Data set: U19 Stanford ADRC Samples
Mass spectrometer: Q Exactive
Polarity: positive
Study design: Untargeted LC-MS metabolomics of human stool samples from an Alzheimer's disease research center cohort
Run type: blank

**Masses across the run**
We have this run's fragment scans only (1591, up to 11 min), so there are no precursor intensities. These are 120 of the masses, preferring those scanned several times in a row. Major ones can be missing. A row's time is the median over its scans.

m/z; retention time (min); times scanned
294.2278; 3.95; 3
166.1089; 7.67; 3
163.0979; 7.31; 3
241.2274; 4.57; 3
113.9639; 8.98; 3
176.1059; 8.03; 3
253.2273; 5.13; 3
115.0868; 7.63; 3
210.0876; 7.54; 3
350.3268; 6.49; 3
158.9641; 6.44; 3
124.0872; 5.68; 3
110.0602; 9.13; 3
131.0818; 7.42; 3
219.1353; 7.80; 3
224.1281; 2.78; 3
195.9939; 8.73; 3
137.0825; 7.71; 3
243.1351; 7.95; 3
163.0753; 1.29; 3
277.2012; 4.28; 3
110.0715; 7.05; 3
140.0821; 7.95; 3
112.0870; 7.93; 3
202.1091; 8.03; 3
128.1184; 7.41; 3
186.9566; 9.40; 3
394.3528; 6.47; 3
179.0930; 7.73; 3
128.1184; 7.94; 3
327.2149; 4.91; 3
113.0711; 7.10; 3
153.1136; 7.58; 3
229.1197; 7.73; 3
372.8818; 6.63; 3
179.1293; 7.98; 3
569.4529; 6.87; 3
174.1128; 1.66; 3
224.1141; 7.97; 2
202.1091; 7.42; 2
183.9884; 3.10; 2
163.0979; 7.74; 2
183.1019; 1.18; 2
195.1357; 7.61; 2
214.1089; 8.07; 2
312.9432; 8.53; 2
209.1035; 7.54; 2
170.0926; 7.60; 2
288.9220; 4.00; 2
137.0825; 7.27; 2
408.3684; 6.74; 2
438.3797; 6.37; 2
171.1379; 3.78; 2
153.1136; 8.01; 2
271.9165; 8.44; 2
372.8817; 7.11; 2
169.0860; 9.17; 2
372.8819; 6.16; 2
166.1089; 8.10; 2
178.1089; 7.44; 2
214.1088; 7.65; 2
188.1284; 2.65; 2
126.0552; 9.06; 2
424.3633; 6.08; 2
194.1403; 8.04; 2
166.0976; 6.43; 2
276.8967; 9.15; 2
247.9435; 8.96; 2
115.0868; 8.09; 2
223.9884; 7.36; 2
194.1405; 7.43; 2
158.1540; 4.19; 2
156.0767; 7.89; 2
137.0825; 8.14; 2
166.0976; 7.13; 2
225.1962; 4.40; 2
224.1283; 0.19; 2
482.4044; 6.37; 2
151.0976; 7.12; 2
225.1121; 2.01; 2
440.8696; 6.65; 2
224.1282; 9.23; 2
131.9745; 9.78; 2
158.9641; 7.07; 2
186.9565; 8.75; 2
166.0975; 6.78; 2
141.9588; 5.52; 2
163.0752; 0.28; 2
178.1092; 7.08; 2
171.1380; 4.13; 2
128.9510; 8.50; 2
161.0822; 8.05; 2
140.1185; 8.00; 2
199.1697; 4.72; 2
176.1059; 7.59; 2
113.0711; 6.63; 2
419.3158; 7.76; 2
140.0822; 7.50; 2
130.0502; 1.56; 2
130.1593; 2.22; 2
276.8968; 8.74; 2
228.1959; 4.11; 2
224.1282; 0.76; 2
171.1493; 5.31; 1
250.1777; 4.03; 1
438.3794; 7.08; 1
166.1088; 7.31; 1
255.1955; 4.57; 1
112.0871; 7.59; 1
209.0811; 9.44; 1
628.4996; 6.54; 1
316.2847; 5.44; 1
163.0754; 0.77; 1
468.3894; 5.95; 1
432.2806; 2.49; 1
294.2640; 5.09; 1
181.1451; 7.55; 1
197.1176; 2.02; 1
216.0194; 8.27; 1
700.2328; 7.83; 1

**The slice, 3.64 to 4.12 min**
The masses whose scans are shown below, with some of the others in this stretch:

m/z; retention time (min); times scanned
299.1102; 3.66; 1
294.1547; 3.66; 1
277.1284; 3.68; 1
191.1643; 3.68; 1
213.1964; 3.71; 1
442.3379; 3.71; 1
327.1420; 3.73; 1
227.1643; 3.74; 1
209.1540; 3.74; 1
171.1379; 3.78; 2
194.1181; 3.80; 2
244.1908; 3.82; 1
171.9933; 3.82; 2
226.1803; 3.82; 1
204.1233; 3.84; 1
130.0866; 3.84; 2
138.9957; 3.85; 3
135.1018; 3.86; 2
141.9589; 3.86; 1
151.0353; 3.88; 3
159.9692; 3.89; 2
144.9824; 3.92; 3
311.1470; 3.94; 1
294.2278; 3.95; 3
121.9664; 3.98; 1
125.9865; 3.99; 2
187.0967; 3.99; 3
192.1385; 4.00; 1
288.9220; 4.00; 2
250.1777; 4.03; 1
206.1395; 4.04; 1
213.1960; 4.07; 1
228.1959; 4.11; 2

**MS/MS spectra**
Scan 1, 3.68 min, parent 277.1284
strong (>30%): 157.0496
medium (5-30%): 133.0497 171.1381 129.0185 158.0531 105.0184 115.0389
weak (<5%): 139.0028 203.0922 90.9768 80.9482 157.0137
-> C12H20O7, seen as [M+H]+. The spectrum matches Triethyl citrate, CCOC(=O)CC(O)(CC(=O)OCC)C(=O)OCC (MSI level 2). No standard was run, so an isomer is possible. Compound class: Organic acids and derivatives / Carboxylic acids and derivatives.
Assigned peaks:
  m/z 105.0184 C3H5O4+
  m/z 115.0389 C5H7O3+
  m/z 129.0185 C5H5O4+
  m/z 133.0497 C5H9O4+
  m/z 157.0496 C7H9O4+
  m/z 203.0922 C9H15O5+ (C3H6O2 lost)

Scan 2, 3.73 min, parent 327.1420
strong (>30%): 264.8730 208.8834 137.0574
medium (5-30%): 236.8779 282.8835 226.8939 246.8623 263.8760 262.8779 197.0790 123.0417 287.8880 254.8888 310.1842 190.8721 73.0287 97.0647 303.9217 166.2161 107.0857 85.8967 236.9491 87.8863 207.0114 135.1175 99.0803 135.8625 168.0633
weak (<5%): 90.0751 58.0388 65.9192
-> Ion formula probably C14H24NaO7+. The call may need more than this one scan. Much of the strong signal is not assigned to this ion.

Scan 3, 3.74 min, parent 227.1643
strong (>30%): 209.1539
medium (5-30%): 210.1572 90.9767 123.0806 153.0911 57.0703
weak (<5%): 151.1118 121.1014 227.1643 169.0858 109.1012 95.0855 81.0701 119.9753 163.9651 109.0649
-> Ion formula C13H23O3+; adduct and structure open.
Assigned peaks:
  m/z 57.0703 C4H9+
  m/z 123.0806 C8H11O+
  m/z 153.0911 C9H13O2+ (C4H10O lost)
  m/z 209.1539 C13H21O2+ (H2O lost)
  m/z 227.1643 C13H23O3+ precursor

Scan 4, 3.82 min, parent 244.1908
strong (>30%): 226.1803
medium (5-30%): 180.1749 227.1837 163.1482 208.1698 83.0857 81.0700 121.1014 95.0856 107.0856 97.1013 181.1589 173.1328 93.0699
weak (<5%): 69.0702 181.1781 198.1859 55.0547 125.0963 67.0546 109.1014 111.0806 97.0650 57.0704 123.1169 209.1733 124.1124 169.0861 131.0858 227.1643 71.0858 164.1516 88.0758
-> Likely formula C13H25NO3 ([M+H]+, ion C13H26NO3+). Likely class: Fatty Acyls.
Chance of each structure for C13H25NO3 [M+H]+:
  13-amino-13-oxotridecanoic acid, NC(=O)CCCCCCCCCCCC(=O)O (in silico), p=0.21
  not listed, p=0.79
Assigned peaks:
  m/z 69.0702 C5H9+
  m/z 81.0700 C6H9+
  m/z 83.0857 C6H11+
  m/z 93.0699 C7H9+
  m/z 95.0856 C7H11+
  m/z 97.1013 C7H13+
  m/z 107.0856 C8H11+
  m/z 121.1014 C9H13+
  m/z 163.1482 C12H19+
  m/z 173.1328 C13H17+
  m/z 180.1749 C12H22N+ (CH2O2 + H2O lost)
  m/z 181.1589 C12H21O+ (CH5NO2 lost)
  m/z 198.1859 C12H24NO+ (CH2O2 lost)
  m/z 208.1698 C13H22NO+ (2 H2O lost)
  m/z 226.1803 C13H24NO2+ (H2O lost)

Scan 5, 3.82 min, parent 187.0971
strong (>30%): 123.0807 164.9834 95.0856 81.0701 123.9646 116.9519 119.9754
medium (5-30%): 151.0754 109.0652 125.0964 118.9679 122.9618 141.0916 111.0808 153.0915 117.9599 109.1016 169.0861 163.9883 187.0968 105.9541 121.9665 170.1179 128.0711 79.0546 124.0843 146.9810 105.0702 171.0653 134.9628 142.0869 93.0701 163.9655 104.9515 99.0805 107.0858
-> Ion formula C9H15O4+; adduct and structure open.
Assigned peaks:
  m/z 79.0546 C6H7+
  m/z 81.0701 C6H9+
  m/z 93.0701 C7H9+ (C2H6O4 lost)
  m/z 95.0856 C7H11+ (C2H4O4 lost)
  m/z 99.0805 C6H11O+ (C3H4O3 lost)
  m/z 105.0702 C8H9+
  m/z 107.0858 C8H11+ (CH4O4 lost)
  m/z 109.0652 C7H9O+ (C2H6O3 lost)
  m/z 109.1016 C8H13+ (CH2O4 lost)
  m/z 111.0808 C7H11O+ (C2H4O3 lost)
  m/z 123.0807 C8H11O+ (CH2O2 + H2O lost)
  m/z 125.0964 C8H13O+ (CH2O3 lost)
  m/z 141.0916 C8H13O2+ (CH2O2 lost)
  m/z 151.0754 C9H11O2+ (2 H2O lost)
  m/z 169.0861 C9H13O3+ (H2O lost)
  m/z 171.0653 C8H11O4+ (CH4 lost)
  m/z 187.0968 C9H15O4+ precursor

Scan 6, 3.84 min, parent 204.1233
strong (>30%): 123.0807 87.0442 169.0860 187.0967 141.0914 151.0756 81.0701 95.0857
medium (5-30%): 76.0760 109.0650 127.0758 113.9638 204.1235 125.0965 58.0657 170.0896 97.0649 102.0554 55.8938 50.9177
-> Ion formula C9H18NO4+; adduct and structure open.
Assigned peaks:
  m/z 81.0701 C6H9+
  m/z 87.0442 C4H7O2+
  m/z 95.0857 C7H11+
  m/z 97.0649 C6H9O+
  m/z 109.0650 C7H9O+
  m/z 123.0807 C8H11O+
  m/z 125.0965 C8H13O+ (CH5NO3 lost)
  m/z 127.0758 C7H11O2+ (C2H7NO2 lost)
  m/z 141.0914 C8H13O2+ (CH5NO2 lost)
  m/z 151.0756 C9H11O2+ (2 H2O + NH3 lost)
  m/z 169.0860 C9H13O3+ (H2O + NH3 lost)
  m/z 187.0967 C9H15O4+ (NH3 lost)
  m/z 204.1235 C9H18NO4+ precursor

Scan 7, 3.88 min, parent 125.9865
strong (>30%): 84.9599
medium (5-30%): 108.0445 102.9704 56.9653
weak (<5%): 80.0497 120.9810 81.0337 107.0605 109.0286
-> Reads as calcium adduct ion (CaC3H4NO2+).

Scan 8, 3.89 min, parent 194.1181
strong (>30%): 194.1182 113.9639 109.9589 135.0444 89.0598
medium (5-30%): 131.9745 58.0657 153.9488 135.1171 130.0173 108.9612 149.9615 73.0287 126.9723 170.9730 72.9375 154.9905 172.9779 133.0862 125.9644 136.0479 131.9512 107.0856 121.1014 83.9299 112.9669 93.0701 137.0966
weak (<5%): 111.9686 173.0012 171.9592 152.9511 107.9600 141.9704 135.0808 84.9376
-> Ion formula probably C11H16NO2+.

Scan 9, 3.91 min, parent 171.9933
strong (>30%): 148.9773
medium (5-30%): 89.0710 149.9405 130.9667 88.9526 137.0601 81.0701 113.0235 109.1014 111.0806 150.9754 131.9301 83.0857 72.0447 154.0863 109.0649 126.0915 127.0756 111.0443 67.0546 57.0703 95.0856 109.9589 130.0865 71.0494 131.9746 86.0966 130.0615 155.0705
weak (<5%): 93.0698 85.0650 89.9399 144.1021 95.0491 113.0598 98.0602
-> Unknown.

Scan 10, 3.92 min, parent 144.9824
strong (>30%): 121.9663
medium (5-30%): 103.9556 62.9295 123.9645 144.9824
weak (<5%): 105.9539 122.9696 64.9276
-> Reads as inorganic or metal-containing ion.

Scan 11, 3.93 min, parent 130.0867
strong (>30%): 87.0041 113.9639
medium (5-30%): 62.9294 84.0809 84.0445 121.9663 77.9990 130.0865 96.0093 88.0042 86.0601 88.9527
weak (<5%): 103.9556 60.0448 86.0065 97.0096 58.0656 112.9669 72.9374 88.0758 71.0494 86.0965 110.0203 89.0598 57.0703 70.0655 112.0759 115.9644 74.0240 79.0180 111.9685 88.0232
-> Likely formula C6H11NO2 ([M+H]+, ion C6H12NO2+). Much of the strong signal is not assigned to this ion.

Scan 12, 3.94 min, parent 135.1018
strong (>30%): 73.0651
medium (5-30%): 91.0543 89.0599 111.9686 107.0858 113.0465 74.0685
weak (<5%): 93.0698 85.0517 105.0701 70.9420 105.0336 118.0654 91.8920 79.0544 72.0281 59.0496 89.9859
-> [M+H]+ of C6H14O3, probably 2-(2-Ethoxyethoxy)ethanol, CCOCCOCCO. Likely class: Organooxygen compounds. A better scan would help confirm this.
Chance of each structure for C6H14O3 [M+H]+:
  2-(2-Ethoxyethoxy)ethanol, CCOCCOCCO, p=0.78
  not listed, p=0.22
Assigned peaks:
  m/z 73.0651 C4H9O+ from *CCOCC
  m/z 89.0599 C4H9O2+ (C2H6O lost)

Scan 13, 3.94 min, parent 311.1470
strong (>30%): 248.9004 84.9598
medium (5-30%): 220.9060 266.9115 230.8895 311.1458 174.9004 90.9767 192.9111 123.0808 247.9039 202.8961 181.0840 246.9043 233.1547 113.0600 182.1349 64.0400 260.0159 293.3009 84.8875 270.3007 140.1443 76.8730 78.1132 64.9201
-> Ion formula probably C14H24NaO6+. Another ion of the same compound would help confirm this. Much of the strong signal is not assigned to this ion.

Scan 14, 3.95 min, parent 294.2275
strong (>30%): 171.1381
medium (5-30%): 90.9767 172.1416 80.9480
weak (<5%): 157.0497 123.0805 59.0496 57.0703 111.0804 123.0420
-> Ion formula C14H32NO5+; adduct and structure open. Much of the strong signal is not assigned to this ion.

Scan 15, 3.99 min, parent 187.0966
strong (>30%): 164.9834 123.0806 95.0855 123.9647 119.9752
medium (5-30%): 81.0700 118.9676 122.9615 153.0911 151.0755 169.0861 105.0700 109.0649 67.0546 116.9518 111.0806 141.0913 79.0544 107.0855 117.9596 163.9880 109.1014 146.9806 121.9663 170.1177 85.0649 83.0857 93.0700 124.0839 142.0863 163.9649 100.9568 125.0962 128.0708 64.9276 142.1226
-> Likely formula C9H14O4 ([M+H]+, ion C9H15O4+).
Assigned peaks:
  m/z 67.0546 C5H7+
  m/z 79.0544 C6H7+
  m/z 81.0700 C6H9+
  m/z 83.0857 C6H11+
  m/z 85.0649 C5H9O+
  m/z 93.0700 C7H9+ (C2H6O4 lost)
  m/z 95.0855 C7H11+ (C2H4O4 lost)
  m/z 105.0700 C8H9+
  m/z 107.0855 C8H11+ (CH4O4 lost)
  m/z 109.0649 C7H9O+ (C2H6O3 lost)
  m/z 109.1014 C8H13+ (CH2O4 lost)
  m/z 111.0806 C7H11O+ (C2H4O3 lost)
  m/z 123.0806 C8H11O+ (CH2O2 + H2O lost)
  m/z 125.0962 C8H13O+ (CH2O3 lost)
  m/z 141.0913 C8H13O2+ (CH2O2 lost)
  m/z 151.0755 C9H11O2+ (2 H2O lost)
  m/z 169.0861 C9H13O3+ (H2O lost)

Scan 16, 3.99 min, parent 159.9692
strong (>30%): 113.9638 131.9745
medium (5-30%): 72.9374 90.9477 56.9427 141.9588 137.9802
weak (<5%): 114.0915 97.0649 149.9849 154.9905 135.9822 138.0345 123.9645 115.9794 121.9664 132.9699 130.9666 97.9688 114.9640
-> Reads as inorganic or metal-containing ion.

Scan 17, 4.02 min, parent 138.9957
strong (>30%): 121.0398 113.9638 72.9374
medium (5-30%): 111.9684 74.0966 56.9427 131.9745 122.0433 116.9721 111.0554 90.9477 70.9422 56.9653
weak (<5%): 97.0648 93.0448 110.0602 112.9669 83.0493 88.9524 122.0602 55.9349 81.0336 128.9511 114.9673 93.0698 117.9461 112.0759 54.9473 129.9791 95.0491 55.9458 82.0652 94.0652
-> Reads as inorganic or metal-containing ion.

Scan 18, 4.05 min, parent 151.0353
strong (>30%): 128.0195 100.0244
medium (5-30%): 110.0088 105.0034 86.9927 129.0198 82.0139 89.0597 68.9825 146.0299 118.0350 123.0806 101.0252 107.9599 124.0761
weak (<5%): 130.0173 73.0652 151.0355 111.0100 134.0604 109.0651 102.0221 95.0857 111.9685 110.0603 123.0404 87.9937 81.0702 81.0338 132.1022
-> Reads as magnesium adduct ion (MgC5H7N2O2+).

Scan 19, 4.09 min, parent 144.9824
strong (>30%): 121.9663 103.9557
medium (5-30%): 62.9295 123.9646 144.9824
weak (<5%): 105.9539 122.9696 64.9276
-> Reads as inorganic or metal-containing ion.

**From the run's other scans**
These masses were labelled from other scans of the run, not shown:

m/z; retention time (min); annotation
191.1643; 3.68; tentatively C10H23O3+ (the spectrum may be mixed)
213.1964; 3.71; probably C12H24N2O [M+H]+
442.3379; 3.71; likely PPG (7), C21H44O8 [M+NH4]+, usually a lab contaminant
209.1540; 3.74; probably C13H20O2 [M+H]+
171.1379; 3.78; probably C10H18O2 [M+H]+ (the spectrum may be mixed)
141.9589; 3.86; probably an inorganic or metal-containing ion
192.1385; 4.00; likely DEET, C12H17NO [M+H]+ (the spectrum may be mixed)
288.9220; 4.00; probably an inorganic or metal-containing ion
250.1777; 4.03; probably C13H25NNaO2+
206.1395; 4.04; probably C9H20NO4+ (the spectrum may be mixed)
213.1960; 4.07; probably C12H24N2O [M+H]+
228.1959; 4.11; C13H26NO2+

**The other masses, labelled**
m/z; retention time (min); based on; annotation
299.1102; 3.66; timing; probably [M+Na]+ of the molecule that gives 277.1284 (putatively Triethyl citrate), usually a lab contaminant
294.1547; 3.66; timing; probably [M+NH4]+ of the molecule that gives 277.1284 (putatively Triethyl citrate), usually a lab contaminant
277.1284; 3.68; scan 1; putatively Triethyl citrate, C12H20O7 [M+H]+, usually a lab contaminant
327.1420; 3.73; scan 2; tentatively C14H24NaO7+ (the spectrum may be mixed)
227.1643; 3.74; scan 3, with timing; probably [M+H-NH3]+ of the molecule that gives 244.1908 (C13H25NO3)
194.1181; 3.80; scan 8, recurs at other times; tentatively C11H16NO2+ (perhaps background, or a peak's tail)
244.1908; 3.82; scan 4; probably C13H25NO3 [M+H]+
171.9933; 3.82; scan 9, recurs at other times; unknown (perhaps background, or a peak's tail)
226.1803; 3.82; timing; probably [M+H-H2O]+ of the molecule that gives 244.1908 (C13H25NO3)
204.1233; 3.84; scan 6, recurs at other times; C9H18NO4+ (perhaps background, or a peak's tail)
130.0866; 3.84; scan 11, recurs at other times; probably C6H11NO2 [M+H]+ (the spectrum may be mixed) (perhaps background, or a peak's tail)
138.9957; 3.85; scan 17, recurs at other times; probably an inorganic or metal-containing ion (perhaps background, or a peak's tail)
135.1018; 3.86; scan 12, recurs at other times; likely 2-(2-Ethoxyethoxy)ethanol, C6H14O3 [M+H]+, usually a lab contaminant (perhaps background, or a peak's tail)
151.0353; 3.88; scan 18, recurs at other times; probably a magnesium adduct ion (perhaps background, or a peak's tail)
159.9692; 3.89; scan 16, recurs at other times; probably an inorganic or metal-containing ion (perhaps background, or a peak's tail)
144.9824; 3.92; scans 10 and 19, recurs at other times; probably an inorganic or metal-containing ion (perhaps background, or a peak's tail)
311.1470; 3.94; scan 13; tentatively C14H24NaO6+ (the spectrum may be mixed)
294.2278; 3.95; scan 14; probably C14H32NO5+ (the spectrum may be mixed)
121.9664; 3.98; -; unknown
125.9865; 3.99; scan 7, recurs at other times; probably a calcium adduct ion (perhaps background, or a peak's tail)
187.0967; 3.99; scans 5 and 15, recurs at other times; probably C9H14O4 [M+H]+ (perhaps background, or a peak's tail)

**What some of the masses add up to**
- At 3.68 min, 3 masses probably come from one molecule, putatively Triethyl citrate (C12H20O7), usually a lab contaminant: 277.1284 [M+H]+, 299.1102 [M+Na]+ and 294.1547 [M+NH4]+.
- At 3.82 min, 3 masses probably come from one molecule, C13H25NO3: 244.1908 [M+H]+, 226.1803 [M+H-H2O]+ and 227.1643 [M+H-NH3]+.